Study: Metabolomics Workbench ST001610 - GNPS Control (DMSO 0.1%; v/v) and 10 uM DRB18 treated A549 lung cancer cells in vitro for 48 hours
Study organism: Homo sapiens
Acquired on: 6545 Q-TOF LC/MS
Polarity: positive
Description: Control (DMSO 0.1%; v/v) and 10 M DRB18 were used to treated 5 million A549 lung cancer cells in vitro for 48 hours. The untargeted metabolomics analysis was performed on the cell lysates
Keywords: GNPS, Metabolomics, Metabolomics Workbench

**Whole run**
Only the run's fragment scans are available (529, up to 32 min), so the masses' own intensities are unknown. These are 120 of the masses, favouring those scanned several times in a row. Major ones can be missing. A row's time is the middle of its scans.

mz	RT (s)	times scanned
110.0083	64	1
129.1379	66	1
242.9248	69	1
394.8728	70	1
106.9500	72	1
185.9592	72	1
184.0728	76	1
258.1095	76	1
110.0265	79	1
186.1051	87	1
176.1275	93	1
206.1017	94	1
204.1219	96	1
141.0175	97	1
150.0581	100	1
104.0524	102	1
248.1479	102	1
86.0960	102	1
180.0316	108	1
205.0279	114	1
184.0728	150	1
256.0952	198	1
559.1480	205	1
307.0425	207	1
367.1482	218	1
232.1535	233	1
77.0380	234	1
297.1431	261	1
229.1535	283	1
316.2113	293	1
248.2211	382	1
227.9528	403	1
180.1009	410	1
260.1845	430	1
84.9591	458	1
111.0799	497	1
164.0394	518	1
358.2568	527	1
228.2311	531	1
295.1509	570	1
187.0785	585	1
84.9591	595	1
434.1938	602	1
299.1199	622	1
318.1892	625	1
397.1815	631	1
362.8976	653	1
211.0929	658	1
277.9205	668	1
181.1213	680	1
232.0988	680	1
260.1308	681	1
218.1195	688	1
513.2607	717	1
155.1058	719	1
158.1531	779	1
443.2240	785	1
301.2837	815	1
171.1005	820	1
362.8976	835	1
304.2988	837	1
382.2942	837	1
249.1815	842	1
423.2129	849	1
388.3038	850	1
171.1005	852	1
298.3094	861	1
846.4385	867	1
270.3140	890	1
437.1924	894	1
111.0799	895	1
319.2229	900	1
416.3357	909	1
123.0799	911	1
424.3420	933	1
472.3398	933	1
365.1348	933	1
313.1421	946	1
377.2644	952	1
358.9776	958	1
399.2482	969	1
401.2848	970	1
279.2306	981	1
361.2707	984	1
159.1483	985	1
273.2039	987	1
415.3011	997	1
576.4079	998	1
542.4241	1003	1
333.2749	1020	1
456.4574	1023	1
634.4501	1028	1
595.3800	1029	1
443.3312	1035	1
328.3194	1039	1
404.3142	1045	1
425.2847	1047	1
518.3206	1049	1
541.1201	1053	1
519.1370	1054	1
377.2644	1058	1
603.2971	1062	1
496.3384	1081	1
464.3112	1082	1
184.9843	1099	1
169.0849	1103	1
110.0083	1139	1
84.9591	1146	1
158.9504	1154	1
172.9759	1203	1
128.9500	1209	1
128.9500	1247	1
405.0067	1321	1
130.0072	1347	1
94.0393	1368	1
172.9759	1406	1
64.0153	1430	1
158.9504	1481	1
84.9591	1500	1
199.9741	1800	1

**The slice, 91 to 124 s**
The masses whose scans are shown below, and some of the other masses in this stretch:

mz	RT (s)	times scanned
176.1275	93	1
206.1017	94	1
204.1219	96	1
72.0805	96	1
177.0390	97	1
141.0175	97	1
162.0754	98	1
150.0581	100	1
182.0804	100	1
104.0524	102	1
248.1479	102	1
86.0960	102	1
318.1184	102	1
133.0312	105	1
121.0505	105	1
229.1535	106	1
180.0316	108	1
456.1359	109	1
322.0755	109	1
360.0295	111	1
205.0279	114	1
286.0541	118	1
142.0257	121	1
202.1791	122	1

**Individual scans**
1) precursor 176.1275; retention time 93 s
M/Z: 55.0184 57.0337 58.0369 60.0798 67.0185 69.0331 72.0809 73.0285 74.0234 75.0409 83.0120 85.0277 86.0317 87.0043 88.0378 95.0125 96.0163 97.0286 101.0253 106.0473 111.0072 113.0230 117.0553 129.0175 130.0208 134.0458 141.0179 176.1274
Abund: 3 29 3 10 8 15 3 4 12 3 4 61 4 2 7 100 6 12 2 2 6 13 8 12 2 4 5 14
Ion formula C8H18NO3+; adduct and structure open.

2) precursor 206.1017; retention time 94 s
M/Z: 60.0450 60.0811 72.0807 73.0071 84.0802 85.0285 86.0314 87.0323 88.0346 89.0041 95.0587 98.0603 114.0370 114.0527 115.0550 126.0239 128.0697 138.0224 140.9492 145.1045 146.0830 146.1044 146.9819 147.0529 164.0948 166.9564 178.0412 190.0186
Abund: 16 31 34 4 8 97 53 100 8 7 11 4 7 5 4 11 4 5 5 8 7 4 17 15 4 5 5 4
Best ion formula, uncertain: C8H16NO5+. Estimated probability 0.80.
Peaks:
- 128.0697: C6H10NO2+ (loss of C2H6O3)
- 85.0285: C4H5O2+
- 84.0802: C5H10N+
- 72.0807: C4H10N+
- 60.0811: C3H10N+
- 60.0450: C2H6NO+

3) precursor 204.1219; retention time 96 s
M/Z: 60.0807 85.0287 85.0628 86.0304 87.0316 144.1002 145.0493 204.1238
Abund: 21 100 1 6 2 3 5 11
[M]+ of Acetylcarnitine (C9H18NO4); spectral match. CC(=O)OC(CC(=O)O)C[N+](C)(C)C In shorthand, CAR 2:0. Stereochemistry is not determined.
Peaks:
- 204.1238: C9H18NO4+ (precursor)
- 145.0493: C6H9O4+ (loss of C3H9N)
- 85.0287: C4H5O2+ acylcarnitine marker
- 60.0807: C3H10N+ protonated trimethylamine

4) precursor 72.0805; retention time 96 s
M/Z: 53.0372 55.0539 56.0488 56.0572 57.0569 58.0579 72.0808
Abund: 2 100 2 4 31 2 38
Best ion formula, uncertain: C4H10N+. Possibly formed in the source. Estimated probability 0.79.
Peaks:
- 72.0808: C4H10N+ (precursor)
- 55.0539: C4H7+ (loss of NH3)

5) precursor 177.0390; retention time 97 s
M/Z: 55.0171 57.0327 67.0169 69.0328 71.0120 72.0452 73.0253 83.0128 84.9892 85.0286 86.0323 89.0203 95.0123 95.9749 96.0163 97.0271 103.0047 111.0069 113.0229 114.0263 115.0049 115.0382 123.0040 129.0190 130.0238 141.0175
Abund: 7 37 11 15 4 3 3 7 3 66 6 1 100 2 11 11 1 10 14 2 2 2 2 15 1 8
Putatively Ascorbic acid (C6H8O6, [M+H]+): O=C1OC(C(O)CO)C(O)=C1O Ambiguous: OCC(O)c1oc(O)c(O)c1O fits too.
Peaks:
- 141.0175: C6H5O4+ (loss of 2 H2O)
- 129.0190: C5H5O4+ (loss of CH4O2)
- 113.0229: C5H5O3+ (loss of CH2O2 + H2O)
- 111.0069: C5H3O3+
- 97.0271: C5H5O2+ (loss of CH4O4)
- 95.0123: C5H3O2+
- 85.0286: C4H5O2+ (loss of C2H4O4)
- 83.0128: C4H3O2+ (loss of C2H6O4)
- 69.0328: C4H5O+
- 67.0169: C4H3O+
- 57.0327: C3H5O+
- 55.0171: C3H3O+

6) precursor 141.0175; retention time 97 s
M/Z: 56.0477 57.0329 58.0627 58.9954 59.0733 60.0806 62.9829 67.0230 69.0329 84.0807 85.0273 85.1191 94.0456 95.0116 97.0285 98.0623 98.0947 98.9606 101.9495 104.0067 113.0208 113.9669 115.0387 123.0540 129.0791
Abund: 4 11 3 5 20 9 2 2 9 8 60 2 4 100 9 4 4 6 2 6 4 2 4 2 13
Elutes with scan 5, and together they fit one molecule, C6H8O6, as [M+H]+ there and [M+H-2H2O]+ here. The ion is then C6H5O4+.
Peaks:
- 97.0285: C5H5O2+ (loss of CO2)
- 95.0116: C5H3O2+ (loss of CH2O2)
- 85.0273: C4H5O2+ (loss of C2O2)
- 69.0329: C4H5O+ (loss of C2O3)
- 57.0329: C3H5O+ (loss of C3O3)

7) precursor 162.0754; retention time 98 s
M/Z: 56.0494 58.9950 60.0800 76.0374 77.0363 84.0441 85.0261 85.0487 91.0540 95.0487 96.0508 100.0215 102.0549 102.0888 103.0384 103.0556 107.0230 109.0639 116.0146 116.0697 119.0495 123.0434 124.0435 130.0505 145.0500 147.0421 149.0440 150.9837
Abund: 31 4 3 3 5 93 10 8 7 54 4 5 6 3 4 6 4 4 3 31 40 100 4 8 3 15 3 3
Precursor loses CH2O2 to 116.0697. Low-mass fragments fit 116.0697 C5H10NO2+, 102.0549 C4H8NO2+, 84.0441 C4H6NO+, 56.0494 C3H6N+. Often a marker: 84.0441 (glutamate or glutamine fragment); isomers are possible. Formula: undetermined. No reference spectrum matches.

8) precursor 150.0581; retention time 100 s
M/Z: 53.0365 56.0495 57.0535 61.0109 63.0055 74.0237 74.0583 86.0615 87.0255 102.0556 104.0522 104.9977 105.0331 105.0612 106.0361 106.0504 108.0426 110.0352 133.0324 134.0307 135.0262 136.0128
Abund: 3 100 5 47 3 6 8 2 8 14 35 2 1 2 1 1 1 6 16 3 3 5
Putatively Methionine (C5H11NO2S, [M+H]+): CSCCC(N)C(=O)O.
Peaks:
- 133.0324: C5H9O2S+ (loss of NH3)
- 104.0522: C4H10NS+ (loss of CH2O2)
- 102.0556: C4H8NO2+ (loss of CH4S)
- 87.0255: C4H7S+ (loss of CH5NO2)
- 74.0237: C2H4NO2+ (loss of C3H8S)
- 61.0109: C2H5S+ (loss of C3H7NO2)
- 56.0495: C3H6N+ (loss of C2H6O2S)

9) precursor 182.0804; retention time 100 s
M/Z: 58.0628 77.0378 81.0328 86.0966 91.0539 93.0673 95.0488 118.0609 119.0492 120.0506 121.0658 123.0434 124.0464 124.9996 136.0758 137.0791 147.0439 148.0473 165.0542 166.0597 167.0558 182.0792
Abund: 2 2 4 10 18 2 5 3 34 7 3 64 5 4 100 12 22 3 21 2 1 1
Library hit: Tyrosine; C9H11NO3; [M+H]+; NC(Cc1ccc(O)cc1)C(=O)O.
Peaks:
- 182.0792: C9H12NO3+ (precursor)
- 165.0542: C9H9O3+ (loss of NH3)
- 147.0439: C9H7O2+ (loss of H2O + NH3)
- 136.0758: C8H10NO+ (loss of CH2O2)
- 123.0434: C7H7O2+ (loss of C2H5NO)
- 119.0492: C8H7O+ (loss of CH5NO2)
- 95.0488: C6H7O+ (loss of C3H5NO2)
- 91.0539: C7H7+ (loss of C2H5NO3)

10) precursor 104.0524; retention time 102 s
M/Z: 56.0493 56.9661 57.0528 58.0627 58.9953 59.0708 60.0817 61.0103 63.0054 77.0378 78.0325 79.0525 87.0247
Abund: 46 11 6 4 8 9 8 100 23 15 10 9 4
Ion formula C4H10NS+; adduct and structure open. Possibly formed in the source. Estimated probability 0.97.
Peaks:
- 61.0103: C2H5S+ (loss of C2H5N)
- 60.0817: C3H10N+ (loss of CS)
- 58.9953: C2H3S+ (loss of C2H7N)
- 56.0493: C3H6N+ (loss of CH4S)

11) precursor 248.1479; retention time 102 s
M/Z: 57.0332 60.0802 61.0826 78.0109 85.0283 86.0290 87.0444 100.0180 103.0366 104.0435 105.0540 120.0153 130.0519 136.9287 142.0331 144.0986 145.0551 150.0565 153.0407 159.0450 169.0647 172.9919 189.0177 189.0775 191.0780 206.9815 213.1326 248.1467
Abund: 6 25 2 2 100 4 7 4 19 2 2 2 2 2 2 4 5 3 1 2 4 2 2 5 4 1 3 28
CAR 4:0;O, C11H21NO5, [M+H]+; acylcarnitine by its class-specific fragments.
Peaks:
- 248.1467: C11H22NO5+ (precursor)
- 87.0444: C4H7O2+
- 85.0283: C4H5O2+
- 60.0802: C3H10N+
- 57.0332: C3H5O+

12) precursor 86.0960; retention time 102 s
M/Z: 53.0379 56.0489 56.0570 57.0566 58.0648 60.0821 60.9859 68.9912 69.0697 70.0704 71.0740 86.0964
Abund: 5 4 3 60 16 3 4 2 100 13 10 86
Ion formula C5H12N+; adduct and structure open. Estimated probability 1.00.
Peaks:
- 86.0964: C5H12N+ (precursor)
- 69.0697: C5H9+ (loss of NH3)
- 58.0648: C3H8N+ (loss of C2H4)
- 56.0489: C3H6N+ (loss of C2H6)

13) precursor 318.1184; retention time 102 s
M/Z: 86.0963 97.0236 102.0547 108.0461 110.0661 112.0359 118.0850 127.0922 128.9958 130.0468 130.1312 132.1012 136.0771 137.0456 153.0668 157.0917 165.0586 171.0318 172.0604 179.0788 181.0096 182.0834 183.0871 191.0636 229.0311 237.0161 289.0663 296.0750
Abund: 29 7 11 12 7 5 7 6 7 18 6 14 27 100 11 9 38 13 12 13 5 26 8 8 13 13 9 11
Precursor loses C6H10O4 to 172.0604. Low-mass fragments fit 118.0850 C5H12NO2+, 102.0547 C4H8NO2+, 86.0963 C5H12N+. Formula: undetermined. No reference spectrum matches.

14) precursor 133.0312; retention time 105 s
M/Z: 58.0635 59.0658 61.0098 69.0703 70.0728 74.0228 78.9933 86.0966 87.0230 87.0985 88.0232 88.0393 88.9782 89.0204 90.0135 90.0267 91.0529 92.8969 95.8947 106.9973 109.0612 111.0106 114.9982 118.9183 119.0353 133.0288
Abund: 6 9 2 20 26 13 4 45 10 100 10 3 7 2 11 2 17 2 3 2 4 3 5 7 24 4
Elutes with scan 8, and the two masses fit one molecule, C5H11NO2S, as [M+H]+ there and [M+H-NH3]+ here. Going by this scan only: Low-mass fragments fit 69.0703 C5H9+. Formula: undetermined. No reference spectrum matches.

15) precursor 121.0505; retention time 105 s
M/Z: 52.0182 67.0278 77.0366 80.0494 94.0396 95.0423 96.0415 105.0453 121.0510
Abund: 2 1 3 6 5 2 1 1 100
Ion C5H5N4+, likely [M+H]+ of C5H4N4; structure open.

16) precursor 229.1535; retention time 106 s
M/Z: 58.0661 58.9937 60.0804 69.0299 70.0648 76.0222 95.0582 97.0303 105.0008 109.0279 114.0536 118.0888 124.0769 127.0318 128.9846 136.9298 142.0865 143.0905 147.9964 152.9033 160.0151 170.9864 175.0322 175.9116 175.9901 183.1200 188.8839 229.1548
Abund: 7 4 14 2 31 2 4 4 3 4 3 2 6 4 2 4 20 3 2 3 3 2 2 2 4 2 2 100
Best ion formula, uncertain: C11H21N2O3+. Estimated probability 0.53.
Peaks:
- 229.1548: C11H21N2O3+ (precursor)
- 142.0865: C7H12NO2+ (loss of C4H9NO)
- 114.0536: C5H8NO2+
- 109.0279: C6H5O2+
- 70.0648: C4H8N+
- 60.0804: C3H10N+
- 58.0661: C3H8N+

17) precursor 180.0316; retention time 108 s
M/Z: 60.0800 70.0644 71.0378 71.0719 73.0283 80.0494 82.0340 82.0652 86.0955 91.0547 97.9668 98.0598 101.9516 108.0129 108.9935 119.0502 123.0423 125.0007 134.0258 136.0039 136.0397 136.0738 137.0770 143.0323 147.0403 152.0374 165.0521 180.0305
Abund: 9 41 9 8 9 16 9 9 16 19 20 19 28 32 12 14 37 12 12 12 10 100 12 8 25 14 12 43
Best ion formula, uncertain: C5H10NO4S+. Some main peaks are unassigned, so the spectrum may be mixed.

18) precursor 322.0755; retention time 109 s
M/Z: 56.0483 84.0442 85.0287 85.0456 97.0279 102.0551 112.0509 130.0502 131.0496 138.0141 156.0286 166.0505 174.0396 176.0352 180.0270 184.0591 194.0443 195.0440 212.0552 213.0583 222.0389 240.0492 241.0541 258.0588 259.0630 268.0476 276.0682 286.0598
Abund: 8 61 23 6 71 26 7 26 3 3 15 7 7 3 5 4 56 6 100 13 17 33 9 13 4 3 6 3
Ion C11H16NO10+, likely [M+H]+ of C11H15NO10; structure open. Estimated probability 0.96. Class: Carboxylic acids and derivatives.
Peaks:
- 258.0588: C10H12NO7+ (loss of CH2O2 + H2O)
- 240.0492: C10H10NO6+
- 222.0389: C10H8NO5+
- 212.0552: C9H10NO5+
- 194.0443: C9H8NO4+
- 174.0396: C6H8NO5+
- 166.0505: C8H8NO3+
- 156.0286: C6H6NO4+
- 130.0502: C5H8NO3+
- 102.0551: C4H8NO2+
- 97.0279: C5H5O2+
- 85.0287: C4H5O2+
- 84.0442: C4H6NO+
- 56.0483: C3H6N+
Ranked candidates for C11H15NO10 [M+H]+:
- 9% O=C(O)CCC(NC(=O)CC(O)(CC(=O)O)C(=O)O)C(=O)O
- 9% O=C(O)CCC(NC(=O)C(O)(CC(=O)O)CC(=O)O)C(=O)O
- 7% NC(CCC(=O)O)C(=O)OC(CC(=O)O)(CC(=O)O)C(=O)O
- 75% not listed

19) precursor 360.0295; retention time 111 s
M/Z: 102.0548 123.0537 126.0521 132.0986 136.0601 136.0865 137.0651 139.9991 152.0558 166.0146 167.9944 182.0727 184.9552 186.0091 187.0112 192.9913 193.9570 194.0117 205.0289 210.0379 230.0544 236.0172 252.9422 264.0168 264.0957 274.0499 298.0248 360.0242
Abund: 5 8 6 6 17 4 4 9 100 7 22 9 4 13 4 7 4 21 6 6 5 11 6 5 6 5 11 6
Elutes with scan 18, and together they fit one molecule, C11H15NO10, as [M+H]+ there and [M+K]+ here. Going by this scan only: Ranked ion formulas (unconfirmed): C12H14N3O6S2+ 0.08. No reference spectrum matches.

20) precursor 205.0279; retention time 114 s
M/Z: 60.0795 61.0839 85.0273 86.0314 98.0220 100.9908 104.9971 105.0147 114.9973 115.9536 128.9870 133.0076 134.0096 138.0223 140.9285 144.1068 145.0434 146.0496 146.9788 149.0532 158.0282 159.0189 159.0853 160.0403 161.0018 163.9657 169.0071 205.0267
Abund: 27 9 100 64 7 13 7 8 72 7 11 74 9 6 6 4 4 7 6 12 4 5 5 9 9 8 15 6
Precursor loses 2 H2O to 169.0071. Formula: undetermined. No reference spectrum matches.

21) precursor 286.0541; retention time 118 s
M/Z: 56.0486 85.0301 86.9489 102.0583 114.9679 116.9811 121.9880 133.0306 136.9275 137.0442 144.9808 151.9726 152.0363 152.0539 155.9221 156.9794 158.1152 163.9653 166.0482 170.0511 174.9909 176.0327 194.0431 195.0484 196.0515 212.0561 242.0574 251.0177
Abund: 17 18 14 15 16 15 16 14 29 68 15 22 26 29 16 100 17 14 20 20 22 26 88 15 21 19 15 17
Precursor loses H2O + NH3 to 251.0177. Low-mass fragments fit 56.0486 C3H6N+. Formula: undetermined. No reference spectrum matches.

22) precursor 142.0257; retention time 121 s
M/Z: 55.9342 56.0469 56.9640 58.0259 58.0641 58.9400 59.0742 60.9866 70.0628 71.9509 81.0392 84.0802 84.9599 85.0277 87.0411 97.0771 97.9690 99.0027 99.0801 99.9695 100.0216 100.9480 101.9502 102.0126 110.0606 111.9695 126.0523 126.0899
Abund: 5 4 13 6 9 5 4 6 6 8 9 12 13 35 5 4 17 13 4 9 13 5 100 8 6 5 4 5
Best ion formula, uncertain: C2H9NO4P+. Some main peaks are unassigned, so the spectrum may be mixed.

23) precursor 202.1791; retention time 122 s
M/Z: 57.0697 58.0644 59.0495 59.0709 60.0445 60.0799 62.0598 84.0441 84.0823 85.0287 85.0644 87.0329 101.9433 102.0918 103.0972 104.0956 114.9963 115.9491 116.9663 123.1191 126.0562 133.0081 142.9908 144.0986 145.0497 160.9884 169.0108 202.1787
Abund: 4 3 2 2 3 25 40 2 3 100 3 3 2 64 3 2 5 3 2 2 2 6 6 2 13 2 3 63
[M+H]+ of C11H23NO2; a weak lead is 4-Hydroxy-1-(2-hydroxyethyl)-2,2,6,6-tetramethylpiperidine, CC1(C)CC(O)CC(C)(C)N1CCO or something close to it. Estimated probability 0.61.
Peaks:
- 202.1787: C11H24NO2+ (precursor)
- 102.0918: C5H12NO+
- 85.0287: C4H5O2+
- 62.0598: C2H8NO+
- 60.0799: C3H10N+
Ranked candidates for C11H23NO2 [M+H]+:
- 41% 4-Hydroxy-1-(2-hydroxyethyl)-2,2,6,6-tetramethylpiperidine, CC1(C)CC(O)CC(C)(C)N1CCO
- 9% 1-(2-hydroxyethyl)-2,2,5,5-tetramethylpiperidin-4-ol, CC1(C)CN(CCO)C(C)(C)CC1O
- 4% 1-hydroxy-2,2,6-trimethyl-6-propylpiperidin-4-ol, CCCC1(C)CC(O)CC(C)(C)N1O
- 3% 1-(2-hydroxyethyl)-2,2,5,6-tetramethylpiperidin-4-ol, CC1C(O)CC(C)(C)N(CCO)C1C
- 3% 1-(2-hydroxyethyl)-2,2,6,6-tetramethylpiperidin-3-ol, CC1(C)CCC(O)C(C)(C)N1CCO
- 40% not listed

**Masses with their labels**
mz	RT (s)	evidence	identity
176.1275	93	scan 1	probably C8H18NO3+
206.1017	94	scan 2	tentatively C8H16NO5+
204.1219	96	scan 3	putatively Acetylcarnitine, C9H18NO4 [M]+
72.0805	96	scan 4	tentatively C4H10N+
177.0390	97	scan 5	putatively Ascorbic acid or an isomer, C6H8O6 [M+H]+
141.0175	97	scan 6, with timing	probably [M+H-2H2O]+ of the molecule that gives 177.0390 (putatively Ascorbic acid or an isomer)
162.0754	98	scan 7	unknown
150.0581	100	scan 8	putatively Methionine, C5H11NO2S [M+H]+
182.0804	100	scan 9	putatively Tyrosine, C9H11NO3 [M+H]+
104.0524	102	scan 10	probably C4H10NS+
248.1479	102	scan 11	CAR 4:0;O, C11H21NO5 [M+H]+
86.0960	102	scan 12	C5H12N+
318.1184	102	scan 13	unknown
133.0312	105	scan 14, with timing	probably [M+H-NH3]+ of the molecule that gives 150.0581 (putatively Methionine)
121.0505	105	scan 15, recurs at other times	probably C5H4N4 [M+H]+ (perhaps background, or a peak's tail)
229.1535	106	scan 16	tentatively C11H21N2O3+
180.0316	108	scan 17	tentatively C5H10NO4S+ (the spectrum may be mixed)
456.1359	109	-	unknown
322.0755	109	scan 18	probably C11H15NO10 [M+H]+
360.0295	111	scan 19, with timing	probably [M+K]+ of the molecule that gives 322.0755 (C11H15NO10)
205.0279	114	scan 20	unknown
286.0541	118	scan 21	unknown
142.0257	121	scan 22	tentatively C2H9NO4P+ (the spectrum may be mixed)
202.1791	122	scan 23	tentatively 4-Hydroxy-1-(2-hydroxyethyl)-2,2,6,6-tetramethylpiperidine or an isomer, C11H23NO2 [M+H]+, usually a lab contaminant

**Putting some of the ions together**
- At 97 s, 2 masses probably come from one molecule, putatively Ascorbic acid or an isomer (C6H8O6): 177.0390 [M+H]+ and 141.0175 [M+H-2H2O]+.
- At 100 s, 2 masses probably come from one molecule, putatively Methionine (C5H11NO2S): 150.0581 [M+H]+ and 133.0312 [M+H-NH3]+.
- At 109 s, 2 masses probably come from one molecule, C11H15NO10: 322.0755 [M+H]+ and 360.0295 [M+K]+.